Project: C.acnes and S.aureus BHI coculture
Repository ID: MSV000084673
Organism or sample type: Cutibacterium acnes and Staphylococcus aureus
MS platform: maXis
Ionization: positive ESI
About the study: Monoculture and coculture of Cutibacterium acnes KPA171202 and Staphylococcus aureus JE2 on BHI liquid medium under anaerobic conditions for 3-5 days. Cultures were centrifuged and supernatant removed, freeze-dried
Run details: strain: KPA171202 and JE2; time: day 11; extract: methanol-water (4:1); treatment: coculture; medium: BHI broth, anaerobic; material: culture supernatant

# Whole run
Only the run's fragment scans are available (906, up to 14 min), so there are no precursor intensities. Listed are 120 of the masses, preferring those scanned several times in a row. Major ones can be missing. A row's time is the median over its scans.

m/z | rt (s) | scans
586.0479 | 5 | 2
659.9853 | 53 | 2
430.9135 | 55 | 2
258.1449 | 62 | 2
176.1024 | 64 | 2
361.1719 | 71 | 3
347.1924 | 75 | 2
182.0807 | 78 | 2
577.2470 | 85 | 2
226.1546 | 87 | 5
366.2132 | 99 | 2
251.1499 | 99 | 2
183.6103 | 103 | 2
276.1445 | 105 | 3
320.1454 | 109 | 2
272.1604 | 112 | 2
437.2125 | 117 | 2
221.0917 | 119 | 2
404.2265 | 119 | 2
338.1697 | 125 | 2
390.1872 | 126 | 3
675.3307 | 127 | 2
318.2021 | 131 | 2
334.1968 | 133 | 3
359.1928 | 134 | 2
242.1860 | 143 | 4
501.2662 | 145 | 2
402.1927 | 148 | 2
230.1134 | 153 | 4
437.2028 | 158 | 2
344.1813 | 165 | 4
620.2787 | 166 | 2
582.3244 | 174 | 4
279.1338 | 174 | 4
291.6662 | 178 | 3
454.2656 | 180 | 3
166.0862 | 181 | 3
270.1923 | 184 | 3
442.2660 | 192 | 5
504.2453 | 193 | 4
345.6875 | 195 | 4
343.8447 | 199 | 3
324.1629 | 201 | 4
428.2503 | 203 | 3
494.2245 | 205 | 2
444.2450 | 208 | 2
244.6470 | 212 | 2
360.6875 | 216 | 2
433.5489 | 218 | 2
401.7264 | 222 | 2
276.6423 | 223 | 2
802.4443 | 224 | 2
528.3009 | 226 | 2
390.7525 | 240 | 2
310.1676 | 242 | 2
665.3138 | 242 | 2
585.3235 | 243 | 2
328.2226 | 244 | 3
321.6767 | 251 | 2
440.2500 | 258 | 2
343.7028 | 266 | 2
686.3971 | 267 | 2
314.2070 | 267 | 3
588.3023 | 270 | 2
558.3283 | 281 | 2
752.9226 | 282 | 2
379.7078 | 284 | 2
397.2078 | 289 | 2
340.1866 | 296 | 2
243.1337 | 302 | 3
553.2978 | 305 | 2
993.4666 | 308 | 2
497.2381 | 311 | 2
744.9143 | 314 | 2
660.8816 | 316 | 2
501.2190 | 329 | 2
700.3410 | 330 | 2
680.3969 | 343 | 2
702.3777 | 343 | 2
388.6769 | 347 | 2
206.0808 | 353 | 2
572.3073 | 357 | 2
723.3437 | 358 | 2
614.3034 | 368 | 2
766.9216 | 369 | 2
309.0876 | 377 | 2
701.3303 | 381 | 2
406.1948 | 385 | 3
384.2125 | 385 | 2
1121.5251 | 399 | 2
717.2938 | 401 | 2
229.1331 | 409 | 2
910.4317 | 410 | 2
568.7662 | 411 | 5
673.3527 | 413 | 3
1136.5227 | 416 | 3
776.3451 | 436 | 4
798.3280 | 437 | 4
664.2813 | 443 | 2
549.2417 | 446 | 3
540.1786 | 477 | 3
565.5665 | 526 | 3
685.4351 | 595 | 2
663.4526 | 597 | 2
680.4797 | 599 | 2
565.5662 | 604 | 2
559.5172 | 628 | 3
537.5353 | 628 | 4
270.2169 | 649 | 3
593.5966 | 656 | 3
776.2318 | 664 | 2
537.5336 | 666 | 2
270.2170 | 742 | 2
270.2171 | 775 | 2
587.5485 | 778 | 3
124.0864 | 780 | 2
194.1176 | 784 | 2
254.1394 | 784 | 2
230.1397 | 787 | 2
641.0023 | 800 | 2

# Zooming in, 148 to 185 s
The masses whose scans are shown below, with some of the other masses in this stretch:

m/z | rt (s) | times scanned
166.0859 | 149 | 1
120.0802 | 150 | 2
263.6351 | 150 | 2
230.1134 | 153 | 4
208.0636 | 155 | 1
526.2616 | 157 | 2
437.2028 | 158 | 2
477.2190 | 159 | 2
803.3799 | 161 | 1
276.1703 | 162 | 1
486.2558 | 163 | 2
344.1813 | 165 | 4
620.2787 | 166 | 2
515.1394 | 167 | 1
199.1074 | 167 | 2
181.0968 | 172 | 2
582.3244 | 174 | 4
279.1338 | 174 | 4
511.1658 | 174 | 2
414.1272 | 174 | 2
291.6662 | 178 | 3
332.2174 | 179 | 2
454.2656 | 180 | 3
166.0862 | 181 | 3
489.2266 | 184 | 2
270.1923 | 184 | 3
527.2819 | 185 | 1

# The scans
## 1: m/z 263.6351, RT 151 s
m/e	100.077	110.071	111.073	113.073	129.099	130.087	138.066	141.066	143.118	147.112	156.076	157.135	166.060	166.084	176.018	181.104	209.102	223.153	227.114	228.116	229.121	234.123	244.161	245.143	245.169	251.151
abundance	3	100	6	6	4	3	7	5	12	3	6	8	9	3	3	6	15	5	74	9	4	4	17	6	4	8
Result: Unknown.

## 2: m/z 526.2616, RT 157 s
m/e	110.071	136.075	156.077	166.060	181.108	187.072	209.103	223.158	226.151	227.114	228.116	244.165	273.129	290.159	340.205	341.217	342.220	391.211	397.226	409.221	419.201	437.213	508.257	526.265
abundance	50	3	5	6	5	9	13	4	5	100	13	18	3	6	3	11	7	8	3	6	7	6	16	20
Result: Tentatively CC(C)CC(NC(=O)CNC(=O)C(N)CCC(=O)O)C(=O)NC(Cc1cnc[nH]1)C(=O)NC(C)C(=O)O or a related isomer (C22H35N7O8, [M+H]+).
Structure candidates for C22H35N7O8 [M+H]+, most likely first: CC(C)CC(NC(=O)CNC(=O)C(N)CCC(=O)O)C(=O)NC(Cc1cnc[nH]1)C(=O)NC(C)C(=O)O (0.24) | CCC(C)C(NC(=O)CNC(=O)C(N)CCC(=O)O)C(=O)NC(Cc1cnc[nH]1)C(=O)NC(C)C(=O)O (in silico) (0.03) | not listed (0.73)
Peak assignments: 110.071: C5H8N3+ | 156.077: C6H10N3O2+ | 166.060: C7H8N3O2+ | 181.108: C8H13N4O+ | 187.072: C8H7N6+ | 209.103: C9H13N4O2+ | 226.151: C6H20N5O4+ | 227.114: C11H17NO4+• | 244.165: C11H22N3O3+ | 419.201: C19H27N6O5+ (C3H9NO3 lost) | 437.213: C19H29N6O6+ (C3H7NO2 lost) | 526.265: C22H36N7O8+ precursor

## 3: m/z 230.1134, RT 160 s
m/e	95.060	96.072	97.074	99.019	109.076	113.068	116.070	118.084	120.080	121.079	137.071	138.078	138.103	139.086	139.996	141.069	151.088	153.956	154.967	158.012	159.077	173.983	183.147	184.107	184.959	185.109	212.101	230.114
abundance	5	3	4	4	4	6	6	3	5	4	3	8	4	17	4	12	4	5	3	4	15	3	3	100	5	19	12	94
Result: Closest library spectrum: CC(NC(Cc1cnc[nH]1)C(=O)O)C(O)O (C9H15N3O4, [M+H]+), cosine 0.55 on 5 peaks; too weak to name it. Formula candidates: C9H16N3O4+, score 0.92. If right, neutral C9H15N3O4, [M+H]+. If C9H16N3O4+: fragments: 212.101 C9H14N3O3+, 184.107 C8H14N3O2+, 139.086 C7H11N2O+, 120.080 C8H10N+, 116.070 C5H10NO2+, 109.076 C6H9N2+, 95.060 C5H7N2+. Neutral losses: CH2O2 to 184.107.

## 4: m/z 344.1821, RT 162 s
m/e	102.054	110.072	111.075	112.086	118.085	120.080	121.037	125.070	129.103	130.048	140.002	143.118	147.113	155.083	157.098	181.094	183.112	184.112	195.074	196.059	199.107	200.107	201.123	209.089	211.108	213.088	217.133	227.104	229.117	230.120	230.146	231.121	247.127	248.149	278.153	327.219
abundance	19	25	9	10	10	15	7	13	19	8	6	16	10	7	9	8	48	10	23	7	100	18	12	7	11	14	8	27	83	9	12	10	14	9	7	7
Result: C15H26N3O6+; most likely C15H25N3O6 as [M+H]+. No structure assigned. Class: Carboxylic acids and derivatives.
Peak assignments: 102.054: C4H8NO2+ | 112.086: C5H10N3+ | 118.085: C5H12NO2+ | 120.080: C8H10N+ | 125.070: C6H9N2O+ | 130.048: C5H8NO3+ | 143.118: C7H15N2O+ | 147.113: C6H15N2O2+ (C9H11NO4 lost) | 183.112: C9H15N2O2+ (C6H11NO4 lost) | 196.059: C9H10NO4+ (C6H16N2O2 lost) | 199.107: C9H15N2O3+ (C6H11NO3 lost) | 201.123: C9H17N2O3+ (C6H9NO3 lost) | 213.088: C12H11N3O+• | 217.133: C13H17N2O+ | 227.104: C13H13N3O+• | 229.117: C10H17N2O4+ (C5H9NO2 lost) | 247.127: C10H19N2O5+ (C5H7NO lost) | 248.149: C11H22NO5+ (C4H4N2O lost)

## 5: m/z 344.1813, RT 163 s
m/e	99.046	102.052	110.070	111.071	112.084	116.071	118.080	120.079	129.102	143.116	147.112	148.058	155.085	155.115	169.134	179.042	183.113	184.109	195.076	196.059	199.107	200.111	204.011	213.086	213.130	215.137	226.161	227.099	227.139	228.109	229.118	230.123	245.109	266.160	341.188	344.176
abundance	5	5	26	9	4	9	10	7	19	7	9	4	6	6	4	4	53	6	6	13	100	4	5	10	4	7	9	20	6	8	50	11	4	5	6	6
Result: C15H26N3O6+; most likely C15H25N3O6 as [M+H]+. No structure assigned. Class: Carboxylic acids and derivatives.
Peak assignments: 110.070: C5H8N3+ | 120.079: C8H10N+ | 129.102: C6H13N2O+ | 147.112: C6H15N2O2+ (C9H11NO4 lost) | 155.085: C12H11+ | 183.113: C9H15N2O2+ (C6H11NO4 lost) | 195.076: C9H11N2O3+ (C6H15NO3 lost) | 196.059: C9H10NO4+ (C6H16N2O2 lost) | 199.107: C9H15N2O3+ (C6H11NO3 lost) | 213.086: C9H13N2O4+ (C6H13NO2 lost) | 215.137: C10H19N2O3+ (C5H7NO3 lost) | 227.139: C11H19N2O3+ (C4H7NO3 lost) | 229.118: C10H17N2O4+ (C5H9NO2 lost) | 344.176: C15H26N3O6+ precursor

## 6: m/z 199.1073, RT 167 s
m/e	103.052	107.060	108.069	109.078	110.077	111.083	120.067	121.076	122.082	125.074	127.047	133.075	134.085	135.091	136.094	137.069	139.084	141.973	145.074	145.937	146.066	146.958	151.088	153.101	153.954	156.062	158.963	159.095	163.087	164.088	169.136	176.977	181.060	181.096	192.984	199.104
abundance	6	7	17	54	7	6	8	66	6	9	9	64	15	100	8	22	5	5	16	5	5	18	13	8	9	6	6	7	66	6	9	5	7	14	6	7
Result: Ion formula probably C9H15N2O3+. This ion alone may not settle the call.
Peak assignments: 107.060: C6H7N2+ (C3H8O3 lost) | 121.076: C7H9N2+ (C2H6O3 lost) | 133.075: C8H9N2+ | 135.091: C8H11N2+ (CH2O2 + H2O lost) | 153.101: C8H13N2O+ (CH2O2 lost) | 163.087: C9H11N2O+ (2 H2O lost) | 181.096: C9H13N2O2+ (H2O lost)

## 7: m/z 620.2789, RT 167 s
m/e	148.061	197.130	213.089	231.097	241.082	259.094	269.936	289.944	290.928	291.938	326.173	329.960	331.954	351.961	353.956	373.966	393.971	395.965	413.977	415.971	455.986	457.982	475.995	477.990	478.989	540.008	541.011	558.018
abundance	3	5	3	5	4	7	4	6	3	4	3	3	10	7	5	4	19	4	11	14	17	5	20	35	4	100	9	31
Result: Ion formula probably C25H42N5O13+. This scan alone may not settle the call. Much of the strong signal is not assigned to this ion.

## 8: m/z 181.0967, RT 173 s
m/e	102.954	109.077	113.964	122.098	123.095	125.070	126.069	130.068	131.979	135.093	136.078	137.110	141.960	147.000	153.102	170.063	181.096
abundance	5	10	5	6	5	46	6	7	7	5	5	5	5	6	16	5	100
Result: Ion formula probably C9H13N2O2+.

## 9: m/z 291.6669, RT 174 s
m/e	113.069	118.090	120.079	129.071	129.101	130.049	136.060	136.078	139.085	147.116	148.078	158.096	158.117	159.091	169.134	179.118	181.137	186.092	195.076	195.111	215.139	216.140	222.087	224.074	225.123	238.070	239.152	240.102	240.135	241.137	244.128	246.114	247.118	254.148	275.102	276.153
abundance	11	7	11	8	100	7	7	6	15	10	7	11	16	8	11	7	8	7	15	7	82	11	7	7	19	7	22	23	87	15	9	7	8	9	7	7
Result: Not annotated.

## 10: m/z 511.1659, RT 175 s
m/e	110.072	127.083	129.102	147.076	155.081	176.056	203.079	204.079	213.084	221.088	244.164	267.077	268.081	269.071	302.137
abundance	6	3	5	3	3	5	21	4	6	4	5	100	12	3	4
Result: Ion formula probably C20H32N4NaO6S2+.
Peak assignments: 129.102: C6H13N2O+ | 176.056: C7H14NS2+ | 244.164: C11H22N3O3+

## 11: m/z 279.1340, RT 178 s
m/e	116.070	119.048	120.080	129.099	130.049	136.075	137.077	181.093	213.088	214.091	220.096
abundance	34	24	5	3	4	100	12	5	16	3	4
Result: Tentatively tyrosyl-proline, NC(Cc1ccc(O)cc1)C(=O)N1CCCC1C(=O)O or a related isomer (C14H18N2O4, [M+H]+). This scan alone may not settle the call.
Structure candidates for C14H18N2O4 [M+H]+, most likely first: tyrosyl-proline, NC(Cc1ccc(O)cc1)C(=O)N1CCCC1C(=O)O (0.48) | not listed (0.52)
Peak assignments: 116.070: C5H10NO2+ (C9H9NO2 lost) | 120.080: C8H10N+ (C6H9NO4 lost) | 130.049: C5H8NO3+ (C9H11NO lost) | 136.075: C8H10NO+ (C6H9NO3 lost)

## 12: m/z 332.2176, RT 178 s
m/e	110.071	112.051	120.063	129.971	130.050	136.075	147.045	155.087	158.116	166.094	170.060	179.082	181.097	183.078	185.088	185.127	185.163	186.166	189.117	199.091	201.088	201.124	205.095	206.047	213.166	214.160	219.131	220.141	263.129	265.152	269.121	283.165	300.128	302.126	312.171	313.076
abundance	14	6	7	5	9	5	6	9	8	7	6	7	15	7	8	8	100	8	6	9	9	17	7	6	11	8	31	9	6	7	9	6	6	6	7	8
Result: Ion formula probably C15H30N3O5+.
Structure candidates for C15H29N3O5 [M+H]+, most likely first: Ile-Val-Thr, CCC(C)C(N)C(=O)NC(C(=O)NC(C(=O)O)C(C)O)C(C)C (0.04) | Leu-Val-Thr, CC(C)CC(N)C(=O)NC(C(=O)NC(C(=O)O)C(C)O)C(C)C (0.03) | Ile-Ser-Ile, CCC(C)C(N)C(=O)NC(CO)C(=O)NC(C(=O)O)C(C)CC (0.03) | not listed (0.90)
Peak assignments: 110.071: C5H8N3+ | 136.075: C8H10NO+ | 158.116: C8H16NO2+ (C7H14N2O3 lost) | 170.060: C11H8NO+ | 181.097: C9H13N2O2+ | 185.127: C9H17N2O2+ (C6H13NO3 lost) | 185.163: C10H21N2O+ (C5H9NO4 lost) | 201.124: C12H15N3+• | 283.165: C14H23N2O4+

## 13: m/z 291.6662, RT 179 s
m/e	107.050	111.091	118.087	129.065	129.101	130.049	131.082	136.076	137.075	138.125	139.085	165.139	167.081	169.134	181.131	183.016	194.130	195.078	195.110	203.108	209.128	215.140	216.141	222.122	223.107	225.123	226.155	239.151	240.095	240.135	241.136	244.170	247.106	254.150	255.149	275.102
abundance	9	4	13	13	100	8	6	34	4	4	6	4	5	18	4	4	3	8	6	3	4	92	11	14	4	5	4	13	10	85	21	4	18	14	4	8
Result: Not annotated.

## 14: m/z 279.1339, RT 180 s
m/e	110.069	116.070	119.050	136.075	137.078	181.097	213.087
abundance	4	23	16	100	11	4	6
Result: C14H19N2O4+; most likely C14H18N2O4 as [M+H]+. No structure assigned. This scan alone may not settle the call.
Structure candidates for C14H18N2O4 [M+H]+, most likely first: tyrosyl-proline, NC(Cc1ccc(O)cc1)C(=O)N1CCCC1C(=O)O (0.12) | not listed (0.88)
Peak assignments: 116.070: C5H10NO2+ (C9H9NO2 lost) | 119.050: C8H7O+ (C6H12N2O3 lost) | 136.075: C8H10NO+ (C6H9NO3 lost) | 213.087: C9H13N2O4+ (C5H6 lost)

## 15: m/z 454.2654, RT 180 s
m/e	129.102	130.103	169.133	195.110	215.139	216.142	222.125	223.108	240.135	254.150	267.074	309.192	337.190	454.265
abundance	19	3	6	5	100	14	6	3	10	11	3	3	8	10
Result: C21H36N5O6+; most likely C21H35N5O6 as [M+H]+. No structure assigned.

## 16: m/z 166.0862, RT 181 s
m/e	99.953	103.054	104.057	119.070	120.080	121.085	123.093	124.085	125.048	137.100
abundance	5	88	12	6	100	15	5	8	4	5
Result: Likely Phenylalanine, NC(Cc1ccccc1)C(=O)O (C9H11NO2, [M+H]+). This scan alone may not settle the call.
Structure candidates for C9H11NO2 [M+H]+, most likely first: Phenylalanine, NC(Cc1ccccc1)C(=O)O (0.85) | not listed (0.15)
Peak assignments: 103.054: C8H7+ (CH5NO2 lost) | 120.080: C8H10N+ phenylalanine immonium

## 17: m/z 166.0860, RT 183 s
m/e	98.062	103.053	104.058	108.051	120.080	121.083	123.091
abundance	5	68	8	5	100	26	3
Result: Likely Phenylalanine, NC(Cc1ccccc1)C(=O)O (C9H11NO2, [M+H]+). Class: Carboxylic acids and derivatives.
Structure candidates for C9H11NO2 [M+H]+, most likely first: Phenylalanine, NC(Cc1ccccc1)C(=O)O (0.86) | not listed (0.14)
Peak assignments: 103.053: C8H7+ (CH5NO2 lost) | 120.080: C8H10N+ phenylalanine immonium

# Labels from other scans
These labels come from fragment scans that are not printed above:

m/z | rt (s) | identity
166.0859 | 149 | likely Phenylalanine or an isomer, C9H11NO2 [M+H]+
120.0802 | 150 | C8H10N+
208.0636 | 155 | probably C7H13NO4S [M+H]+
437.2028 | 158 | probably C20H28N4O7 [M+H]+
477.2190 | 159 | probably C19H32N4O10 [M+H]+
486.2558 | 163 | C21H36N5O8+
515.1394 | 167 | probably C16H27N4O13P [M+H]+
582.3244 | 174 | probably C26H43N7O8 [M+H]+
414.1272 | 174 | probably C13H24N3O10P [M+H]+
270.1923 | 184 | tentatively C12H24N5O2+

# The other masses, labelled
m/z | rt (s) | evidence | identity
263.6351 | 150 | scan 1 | no label
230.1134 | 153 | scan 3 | no label
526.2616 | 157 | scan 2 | tentatively CC(C)CC(NC(=O)CNC(=O)C(N)CCC(=O)O)C(=O)NC(Cc1cnc[nH]1)C(=O)NC(C)C(=O)O or an isomer, C22H35N7O8 [M+H]+
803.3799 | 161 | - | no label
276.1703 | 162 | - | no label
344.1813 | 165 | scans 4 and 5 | probably C15H25N3O6 [M+H]+
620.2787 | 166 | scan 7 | tentatively C25H42N5O13+ (the spectrum may be mixed)
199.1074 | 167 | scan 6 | tentatively C9H15N2O3+
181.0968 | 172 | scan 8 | tentatively C9H13N2O2+
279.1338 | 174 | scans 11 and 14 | tentatively tyrosyl-proline or an isomer, C14H18N2O4 [M+H]+
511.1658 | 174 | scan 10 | tentatively C20H32N4NaO6S2+
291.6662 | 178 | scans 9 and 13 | no label
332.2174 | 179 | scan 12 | tentatively C15H30N3O5+
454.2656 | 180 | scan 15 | probably C21H35N5O6 [M+H]+
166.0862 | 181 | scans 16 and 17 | likely Phenylalanine, C9H11NO2 [M+H]+
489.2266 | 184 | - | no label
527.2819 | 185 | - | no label